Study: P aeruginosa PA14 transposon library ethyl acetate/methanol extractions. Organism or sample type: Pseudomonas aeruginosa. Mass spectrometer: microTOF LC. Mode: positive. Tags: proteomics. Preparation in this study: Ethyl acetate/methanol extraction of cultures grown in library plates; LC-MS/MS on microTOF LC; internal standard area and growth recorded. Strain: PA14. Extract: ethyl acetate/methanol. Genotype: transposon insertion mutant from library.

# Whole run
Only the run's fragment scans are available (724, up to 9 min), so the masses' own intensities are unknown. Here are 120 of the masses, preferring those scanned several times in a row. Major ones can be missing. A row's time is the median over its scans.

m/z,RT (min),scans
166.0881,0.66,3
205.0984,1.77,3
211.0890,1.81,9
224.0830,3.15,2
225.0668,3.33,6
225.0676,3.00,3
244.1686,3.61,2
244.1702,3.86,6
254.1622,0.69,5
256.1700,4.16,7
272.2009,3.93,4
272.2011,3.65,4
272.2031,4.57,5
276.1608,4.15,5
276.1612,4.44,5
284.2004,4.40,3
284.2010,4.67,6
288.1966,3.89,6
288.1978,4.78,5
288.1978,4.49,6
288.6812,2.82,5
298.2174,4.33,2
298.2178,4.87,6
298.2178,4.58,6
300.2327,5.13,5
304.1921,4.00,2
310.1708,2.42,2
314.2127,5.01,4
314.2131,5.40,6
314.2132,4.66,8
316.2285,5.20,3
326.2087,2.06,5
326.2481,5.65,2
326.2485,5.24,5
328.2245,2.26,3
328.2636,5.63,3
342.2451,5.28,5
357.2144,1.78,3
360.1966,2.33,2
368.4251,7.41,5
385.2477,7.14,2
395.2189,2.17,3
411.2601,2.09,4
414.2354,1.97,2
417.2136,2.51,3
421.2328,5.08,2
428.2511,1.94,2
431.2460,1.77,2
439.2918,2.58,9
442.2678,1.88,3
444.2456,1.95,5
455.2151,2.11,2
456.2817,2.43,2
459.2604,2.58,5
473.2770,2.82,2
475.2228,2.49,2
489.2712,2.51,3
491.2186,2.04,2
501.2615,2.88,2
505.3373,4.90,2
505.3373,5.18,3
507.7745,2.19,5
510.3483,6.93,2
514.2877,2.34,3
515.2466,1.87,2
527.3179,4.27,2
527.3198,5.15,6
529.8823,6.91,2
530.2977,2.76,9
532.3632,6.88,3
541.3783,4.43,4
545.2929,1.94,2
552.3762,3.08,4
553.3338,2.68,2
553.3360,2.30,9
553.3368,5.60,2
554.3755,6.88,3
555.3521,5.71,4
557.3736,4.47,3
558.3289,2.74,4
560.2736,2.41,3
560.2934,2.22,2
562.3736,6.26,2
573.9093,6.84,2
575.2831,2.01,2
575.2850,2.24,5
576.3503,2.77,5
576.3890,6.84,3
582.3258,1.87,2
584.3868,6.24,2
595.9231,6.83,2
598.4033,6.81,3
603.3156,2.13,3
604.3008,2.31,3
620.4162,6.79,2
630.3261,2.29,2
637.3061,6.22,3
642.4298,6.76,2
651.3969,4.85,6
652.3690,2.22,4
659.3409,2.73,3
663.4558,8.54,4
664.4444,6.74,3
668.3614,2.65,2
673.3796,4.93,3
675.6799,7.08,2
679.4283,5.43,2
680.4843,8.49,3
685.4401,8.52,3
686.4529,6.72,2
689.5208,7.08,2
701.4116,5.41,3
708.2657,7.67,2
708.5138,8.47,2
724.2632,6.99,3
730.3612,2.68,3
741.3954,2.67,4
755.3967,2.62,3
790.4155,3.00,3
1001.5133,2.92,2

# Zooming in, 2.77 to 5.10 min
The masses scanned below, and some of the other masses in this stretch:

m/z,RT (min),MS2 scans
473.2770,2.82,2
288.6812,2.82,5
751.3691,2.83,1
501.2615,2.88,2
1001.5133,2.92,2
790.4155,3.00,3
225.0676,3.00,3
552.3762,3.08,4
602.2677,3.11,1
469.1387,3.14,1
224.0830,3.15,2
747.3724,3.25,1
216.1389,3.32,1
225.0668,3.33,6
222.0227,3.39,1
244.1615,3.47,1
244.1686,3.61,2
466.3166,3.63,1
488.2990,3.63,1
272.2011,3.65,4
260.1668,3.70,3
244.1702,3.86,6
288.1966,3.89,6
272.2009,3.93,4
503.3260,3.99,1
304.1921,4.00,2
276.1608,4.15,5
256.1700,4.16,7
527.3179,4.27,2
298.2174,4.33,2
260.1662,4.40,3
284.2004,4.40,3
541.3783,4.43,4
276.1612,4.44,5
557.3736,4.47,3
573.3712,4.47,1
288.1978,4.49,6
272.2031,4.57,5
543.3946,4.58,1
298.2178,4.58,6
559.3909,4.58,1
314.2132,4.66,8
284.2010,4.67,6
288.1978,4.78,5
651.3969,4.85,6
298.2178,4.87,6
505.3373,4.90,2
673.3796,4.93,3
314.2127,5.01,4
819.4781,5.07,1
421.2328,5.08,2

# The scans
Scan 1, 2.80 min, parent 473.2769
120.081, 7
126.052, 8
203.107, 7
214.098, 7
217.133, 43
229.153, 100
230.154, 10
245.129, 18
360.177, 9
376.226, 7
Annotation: Ion C25H37N4O5+, likely [M+H]+ of C25H36N4O5; structure open. This scan alone may not settle the call. (p = 0.93).
Fragment ions: 360.177 C20H26NO5+; 245.129 C14H17N2O2+; 229.153 C11H21N2O3+; 217.133 C13H17N2O+; 214.098 C12H12N3O+; 203.107 C13H15O2+; 120.081 C8H10N+
Ranked candidates for C25H36N4O5 [M+H]+: CCC(C)C(NC(=O)C1CCCN1C(=O)C(Cc1ccccc1)NC(=O)C1CCCN1)C(=O)O (in silico) (0.17); CC(C)CC(NC(=O)C1CCCN1C(=O)C(Cc1ccccc1)NC(=O)C1CCCN1)C(=O)O (in silico) (0.03); other (0.80)

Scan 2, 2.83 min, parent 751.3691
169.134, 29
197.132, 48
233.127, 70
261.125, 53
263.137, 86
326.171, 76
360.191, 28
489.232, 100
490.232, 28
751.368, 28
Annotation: Tentatively CC(C)C(NC(=O)C1CCCN1C(=O)C(N)Cc1ccc(O)cc1)C(=O)NC(CCC(=O)O)C(=O)N1CCCC1C(=O)NC(Cc1ccccc1)C(=O)O or a related isomer (C38H50N6O10, [M+H]+). (p = 0.52).
Fragment ions: 751.368 C38H51N6O10+ (precursor); 326.171 C15H24N3O5+; 197.132 C15H17+; 169.134 C9H17N2O+

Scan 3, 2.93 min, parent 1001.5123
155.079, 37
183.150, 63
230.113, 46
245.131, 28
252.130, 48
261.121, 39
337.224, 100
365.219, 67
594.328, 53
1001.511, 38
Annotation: Ion C50H69N10O12+, likely [M+H]+ of C50H68N10O12; structure open. (p = 0.88). Likely class: Carboxylic acids and derivatives. This scan alone may not settle the call.
Fragment ions: 1001.511 C50H69N10O12+ (precursor); 183.150 C10H19N2O+
Ranked candidates for C50H68N10O12 [M+H]+: CCC(C)C(NC(=O)C1CCCN1C(=O)CNC(=O)C1CCCN1C(=O)C(Cc1ccccc1)NC(=O)C1CCCN1C(=O)C(N)Cc1ccc(O)cc1)C(=O)N1CCCC1C(=O)NC(CC(N)=O)C(=O)O (0.31); other (0.69)

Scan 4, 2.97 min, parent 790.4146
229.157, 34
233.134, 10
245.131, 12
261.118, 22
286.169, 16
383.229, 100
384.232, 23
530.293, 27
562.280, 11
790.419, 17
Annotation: Ion C41H56N7O9+, likely [M+H]+ of C41H55N7O9; structure open. (p = 0.75).
Ranked candidates for C41H55N7O9 [M+H]+: CCC(C)C(NC(=O)C1CCCN1C(=O)CNC(=O)C1CCCN1C(=O)C(Cc1ccccc1)NC(=O)C1CCCN1C(=O)C(N)Cc1ccc(O)cc1)C(=O)O (0.48); CCC(C)C(NC(=O)C1CCCN1C(=O)C(Cc1ccccc1)NC(=O)C1CCCN1C(=O)CNC(=O)C1CCCN1C(=O)C(N)Cc1ccc(O)cc1)C(=O)O (0.08); other (0.44)

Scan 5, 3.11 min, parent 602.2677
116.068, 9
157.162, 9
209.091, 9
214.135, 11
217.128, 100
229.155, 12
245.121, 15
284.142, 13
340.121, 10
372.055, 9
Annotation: Ion C29H40N5O7S+, likely [M+H]+ of C29H39N5O7S; structure open. This scan alone may not settle the call. (p = 0.79).
Fragment ions: 245.121 C12H21O3S+; 229.155 C11H21N2O3+; 217.128 C8H17N4O3+; 209.091 C10H13N2O3+
Ranked candidates for C29H39N5O7S [M+H]+: CSCCC(NC(=O)C1CCC(=O)N1)C(=O)N1CCCC1C(=O)NC(Cc1ccccc1)C(=O)N1CCCC1C(=O)O (in silico) (0.16); other (0.84)

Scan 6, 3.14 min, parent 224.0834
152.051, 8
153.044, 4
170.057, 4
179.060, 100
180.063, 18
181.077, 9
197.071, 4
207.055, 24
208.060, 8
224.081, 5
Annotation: Best structure, with high confidence: phenazine-1-carboxamide, NC(=O)c1cccc2nc3ccccc3nc12 (C13H9N3O, [M+H]+). (p = 0.94).
Fragment ions: 224.081 C13H10N3O+ (precursor); 207.055 C13H7N2O+ (NH3 lost); 197.071 C12H9N2O+ (HCN lost); 181.077 C12H9N2+ (HNCO lost); 179.060 C12H7N2+ (CH3NO lost); 152.051 C11H6N+ (C2H4N2O lost)
Ranked candidates for C13H9N3O [M+H]+: phenazine-1-carboxamide, NC(=O)c1cccc2nc3ccccc3nc12 (0.94); other (0.06)

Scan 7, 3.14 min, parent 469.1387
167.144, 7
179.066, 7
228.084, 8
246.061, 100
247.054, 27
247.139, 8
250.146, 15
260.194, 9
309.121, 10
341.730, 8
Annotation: Elutes with scan 6, and the two masses fit one molecule, C13H9N3O, as [M+H]+ there and [2M+Na]+ here. [2M+Na]+ of C13H9N3O, probably phenazine-1-carboxamide, NC(=O)c1cccc2nc3ccccc3nc12. (p = 0.88). Likely class: Diazanaphthalenes. This ion alone may not settle the call.
Fragment ions: 246.061 C13H9N3NaO+

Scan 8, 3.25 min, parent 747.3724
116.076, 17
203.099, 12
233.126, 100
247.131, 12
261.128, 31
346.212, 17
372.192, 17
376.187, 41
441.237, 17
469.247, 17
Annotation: Ion C39H51N6O9+, likely [M+H]+ of C39H50N6O9; structure open. This scan alone may not settle the call. (p = 0.83)

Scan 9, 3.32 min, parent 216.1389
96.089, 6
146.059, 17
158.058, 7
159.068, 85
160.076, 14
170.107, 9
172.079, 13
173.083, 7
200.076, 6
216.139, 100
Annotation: Tentatively Pseudane V, CCCCCc1cc(=O)c2ccccc2[nH]1 (C14H17NO, [M+H]+). (p = 0.53). Likely class: Quinolines and derivatives.
Fragment ions: 216.139 C14H18NO+ (precursor); 160.076 C10H10NO+ (C4H8 lost); 158.058 C10H8NO+ (C4H10 lost); 146.059 C9H8NO+ (C5H10 lost)
Ranked candidates for C14H17NO [M+H]+: Pseudane V, CCCCCc1cc(=O)c2ccccc2[nH]1 (0.53); 2-isopentylquinoline-4-one, CC(C)CCc1cc(=O)c2ccccc2[nH]1 (0.10); other (0.37)

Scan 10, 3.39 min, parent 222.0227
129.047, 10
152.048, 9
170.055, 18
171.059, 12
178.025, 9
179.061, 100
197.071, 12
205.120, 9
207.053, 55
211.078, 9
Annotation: Reads as calcium adduct ion (CaC9H12NOS+). (p = 0.74)

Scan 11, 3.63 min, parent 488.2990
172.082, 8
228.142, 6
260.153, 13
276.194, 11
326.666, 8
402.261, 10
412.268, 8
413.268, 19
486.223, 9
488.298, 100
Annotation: Best ion formula, uncertain: C26H43NNaO6+. (p = 0.58)

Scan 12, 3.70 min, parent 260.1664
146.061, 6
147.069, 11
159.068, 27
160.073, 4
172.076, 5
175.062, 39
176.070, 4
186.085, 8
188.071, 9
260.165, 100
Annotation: Reads as calcium adduct ion (CaC15H26N+). (p = 0.70)

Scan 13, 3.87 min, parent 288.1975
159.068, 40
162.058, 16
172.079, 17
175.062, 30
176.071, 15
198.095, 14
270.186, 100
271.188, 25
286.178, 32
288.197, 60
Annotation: Best ion formula, uncertain: C18H26NO2+. (p = 0.89). Likely class: Quinolines and derivatives.
Fragment ions: 288.197 C18H26NO2+ (precursor); 270.186 C18H24NO+ (H2O lost); 176.071 C10H10NO2+

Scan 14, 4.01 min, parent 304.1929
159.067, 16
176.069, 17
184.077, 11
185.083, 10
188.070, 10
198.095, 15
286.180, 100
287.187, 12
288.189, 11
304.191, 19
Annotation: Best ion formula, uncertain: C18H26NO3+. (p = 0.61).
Fragment ions: 304.191 C18H26NO3+ (precursor); 286.180 C18H24NO2+ (H2O lost); 188.070 C11H10NO2+; 176.069 C10H10NO2+

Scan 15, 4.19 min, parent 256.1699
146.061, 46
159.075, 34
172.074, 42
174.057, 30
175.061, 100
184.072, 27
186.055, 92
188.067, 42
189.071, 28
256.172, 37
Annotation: Best ion formula, uncertain: C17H22NO+. This scan alone may not settle the call. Some main peaks are unassigned, so the spectrum may be mixed.

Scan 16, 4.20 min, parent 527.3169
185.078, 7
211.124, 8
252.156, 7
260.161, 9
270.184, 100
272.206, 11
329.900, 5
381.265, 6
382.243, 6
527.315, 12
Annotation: Tentatively Rha-C10-C10, CCCCCCCC(CC(=O)O)OC(=O)CC(CCCCCCC)OC1OC(C)C(O)C(O)C1O or a related isomer (C26H48O9, [M+Na]+). This scan alone may not settle the call. (p = 0.59).
Fragment ions: 527.315 C26H48NaO9+ (precursor); 185.078 C7H14NaO4+
Ranked candidates for C26H48O9 [M+Na]+: Rha-C10-C10, CCCCCCCC(CC(=O)O)OC(=O)CC(CCCCCCC)OC1OC(C)C(O)C(O)C1O (0.28); other (0.72)

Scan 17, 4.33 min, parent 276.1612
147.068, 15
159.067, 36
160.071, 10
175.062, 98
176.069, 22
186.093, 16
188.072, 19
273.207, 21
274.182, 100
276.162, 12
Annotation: Ion C16H22NO3+, likely [M+H]+ of C16H21NO3; structure open. (p = 0.83). Likely class: Quinolines and derivatives. This scan alone may not settle the call.
Fragment ions: 276.162 C16H22NO3+ (precursor); 188.072 C11H10NO2+ (C5H12O lost); 186.093 C12H12NO+ (C4H10O2 lost)
Ranked candidates: 2-heptyl-1,3-dihydroxyquinolin-4-one, CCCCCCCc1c(O)c(=O)c2ccccc2n1O as [M+H]+ (0.13); 1-hydroxy-2-(7-hydroxyheptyl)quinolin-1-ium-4-ol, OCCCCCCCc1cc(O)c2ccccc2[n+]1O as [M+H]+ (0.10); 3-hydroxy-2-(7-hydroxyheptyl)-1H-quinolin-4-one, OCCCCCCCc1nc2ccccc2c(O)c1O as [M+H]+ (in silico) (0.09); other (0.68)

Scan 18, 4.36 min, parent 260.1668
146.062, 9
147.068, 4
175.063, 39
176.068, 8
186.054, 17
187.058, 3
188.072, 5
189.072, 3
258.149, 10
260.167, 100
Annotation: Reads as calcium adduct ion (CaC15H26N+). (p = 0.56)

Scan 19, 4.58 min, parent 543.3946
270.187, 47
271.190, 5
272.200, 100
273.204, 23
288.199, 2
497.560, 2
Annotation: Best ion formula, uncertain: C36H51N2O2+. (p = 0.82).
Fragment ions: 272.200 C18H26NO+; 270.187 C18H24NO+

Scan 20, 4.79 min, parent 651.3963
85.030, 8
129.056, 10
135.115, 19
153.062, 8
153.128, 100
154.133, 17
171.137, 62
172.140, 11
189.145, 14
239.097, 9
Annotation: Tentatively Rha-Rha-C10-C10, CCCCCCCC(CC(=O)O)OC(=O)CC(CCCCCCC)OC1OC(C)C(O)C(O)C1OC1OC(C)C(O)C(O)C1O or a related isomer (C32H58O13, [M+H]+). (p = 0.60). Likely class: Fatty Acyls.
Fragment ions: 171.137 C10H19O2+; 153.128 C10H17O+; 129.056 C6H9O3+; 85.030 C4H5O2+

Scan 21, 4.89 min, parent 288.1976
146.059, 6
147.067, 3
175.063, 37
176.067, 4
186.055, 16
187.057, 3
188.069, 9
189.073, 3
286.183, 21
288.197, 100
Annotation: Reads as calcium adduct ion (CaC17H30N+). (p = 0.56)

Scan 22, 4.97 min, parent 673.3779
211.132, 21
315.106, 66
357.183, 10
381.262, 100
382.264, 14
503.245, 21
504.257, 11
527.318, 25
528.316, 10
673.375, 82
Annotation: Elutes with scan 20, and together they fit one molecule, C32H58O13, as [M+H]+ there and [M+Na]+ here. Tentatively Rha-Rha-C10-C10, CCCCCCCC(CC(=O)O)OC(=O)CC(CCCCCCC)OC1OC(C)C(O)C(O)C1OC1OC(C)C(O)C(O)C1O or a related isomer (C32H58O13, [M+Na]+). (p = 0.63).
Fragment ions: 673.375 C32H58NaO13+ (precursor); 527.318 C26H48NaO9+

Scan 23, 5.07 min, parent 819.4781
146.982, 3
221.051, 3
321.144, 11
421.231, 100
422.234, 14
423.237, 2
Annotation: Tentatively Tri(butoxyethyl)phosphate, CCCCOCCOP(=O)(OCCOCCCC)OCCOCCCC (C18H39O7P, [2M+Na]+). This ion alone may not settle the call. (p = 0.53)

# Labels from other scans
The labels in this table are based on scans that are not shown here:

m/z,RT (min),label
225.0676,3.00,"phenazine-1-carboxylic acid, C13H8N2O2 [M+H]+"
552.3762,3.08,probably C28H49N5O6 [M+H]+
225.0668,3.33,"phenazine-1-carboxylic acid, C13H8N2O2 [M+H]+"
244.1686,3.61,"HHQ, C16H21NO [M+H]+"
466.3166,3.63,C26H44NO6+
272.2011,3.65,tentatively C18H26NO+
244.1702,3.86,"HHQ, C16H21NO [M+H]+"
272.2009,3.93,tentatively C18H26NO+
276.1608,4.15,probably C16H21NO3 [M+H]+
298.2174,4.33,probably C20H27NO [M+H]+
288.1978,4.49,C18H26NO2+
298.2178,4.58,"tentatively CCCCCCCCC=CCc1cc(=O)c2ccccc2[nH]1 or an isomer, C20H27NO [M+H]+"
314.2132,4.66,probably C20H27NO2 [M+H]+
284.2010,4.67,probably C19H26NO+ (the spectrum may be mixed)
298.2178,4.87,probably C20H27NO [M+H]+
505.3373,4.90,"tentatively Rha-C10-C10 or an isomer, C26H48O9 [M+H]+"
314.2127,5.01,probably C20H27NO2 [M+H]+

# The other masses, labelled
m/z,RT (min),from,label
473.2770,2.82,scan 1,probably C25H36N4O5 [M+H]+
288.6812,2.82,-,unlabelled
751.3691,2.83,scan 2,"tentatively CC(C)C(NC(=O)C1CCCN1C(=O)C(N)Cc1ccc(O)cc1)C(=O)NC(CCC(=O)O)C(=O)N1CCCC1C(=O)NC(Cc1ccccc1)C(=O)O or an isomer, C38H50N6O10 [M+H]+"
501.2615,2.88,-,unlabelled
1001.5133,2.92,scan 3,probably C50H68N10O12 [M+H]+
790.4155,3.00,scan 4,probably C41H55N7O9 [M+H]+
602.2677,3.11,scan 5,probably C29H39N5O7S [M+H]+
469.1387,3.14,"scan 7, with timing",probably [2M+Na]+ of the molecule that gives 224.0830 (phenazine-1-carboxamide)
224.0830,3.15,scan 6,"phenazine-1-carboxamide, C13H9N3O [M+H]+"
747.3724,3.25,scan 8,probably C39H50N6O9 [M+H]+
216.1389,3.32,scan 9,"tentatively Pseudane V, C14H17NO [M+H]+"
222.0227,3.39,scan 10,probably a calcium adduct ion
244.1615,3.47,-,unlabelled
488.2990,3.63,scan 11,tentatively C26H43NNaO6+
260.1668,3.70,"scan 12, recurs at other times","probably a calcium adduct ion (perhaps background, or a peak's tail)"
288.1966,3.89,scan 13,tentatively C18H26NO2+
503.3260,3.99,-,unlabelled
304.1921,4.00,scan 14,tentatively C18H26NO3+
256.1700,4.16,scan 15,tentatively C17H22NO+ (the spectrum may be mixed)
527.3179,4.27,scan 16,"tentatively Rha-C10-C10 or an isomer, C26H48O9 [M+Na]+"
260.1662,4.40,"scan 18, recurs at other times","probably a calcium adduct ion (perhaps background, or a peak's tail)"
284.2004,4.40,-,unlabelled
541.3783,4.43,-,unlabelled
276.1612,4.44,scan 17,probably C16H21NO3 [M+H]+
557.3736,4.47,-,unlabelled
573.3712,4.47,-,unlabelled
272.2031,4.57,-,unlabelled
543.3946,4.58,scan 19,tentatively C36H51N2O2+
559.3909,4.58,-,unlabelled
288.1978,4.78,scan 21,probably a calcium adduct ion
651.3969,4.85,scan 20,"tentatively Rha-Rha-C10-C10 or an isomer, C32H58O13 [M+H]+"
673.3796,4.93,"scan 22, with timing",probably [M+Na]+ of the molecule that gives 651.3969 (tentatively Rha-Rha-C10-C10 or an isomer)
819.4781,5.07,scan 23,"tentatively Tri(butoxyethyl)phosphate, C18H39O7P [2M+Na]+, usually a lab contaminant"
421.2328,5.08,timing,"probably [M+Na]+ of the molecule that gives 819.4781 (tentatively Tri(butoxyethyl)phosphate), usually a lab contaminant"

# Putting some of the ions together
- At 3.15 min, 2 masses probably come from one molecule, phenazine-1-carboxamide (C13H9N3O): 224.0830 [M+H]+ and 469.1387 [2M+Na]+.
- At 4.85 min, 2 masses probably come from one molecule, tentatively Rha-Rha-C10-C10 or an isomer (C32H58O13): 651.3969 [M+H]+ and 673.3796 [M+Na]+.
- At 5.07 min, 2 masses probably come from one molecule, tentatively Tri(butoxyethyl)phosphate (C18H39O7P), usually a lab contaminant: 819.4781 [2M+Na]+ and 421.2328 [M+Na]+.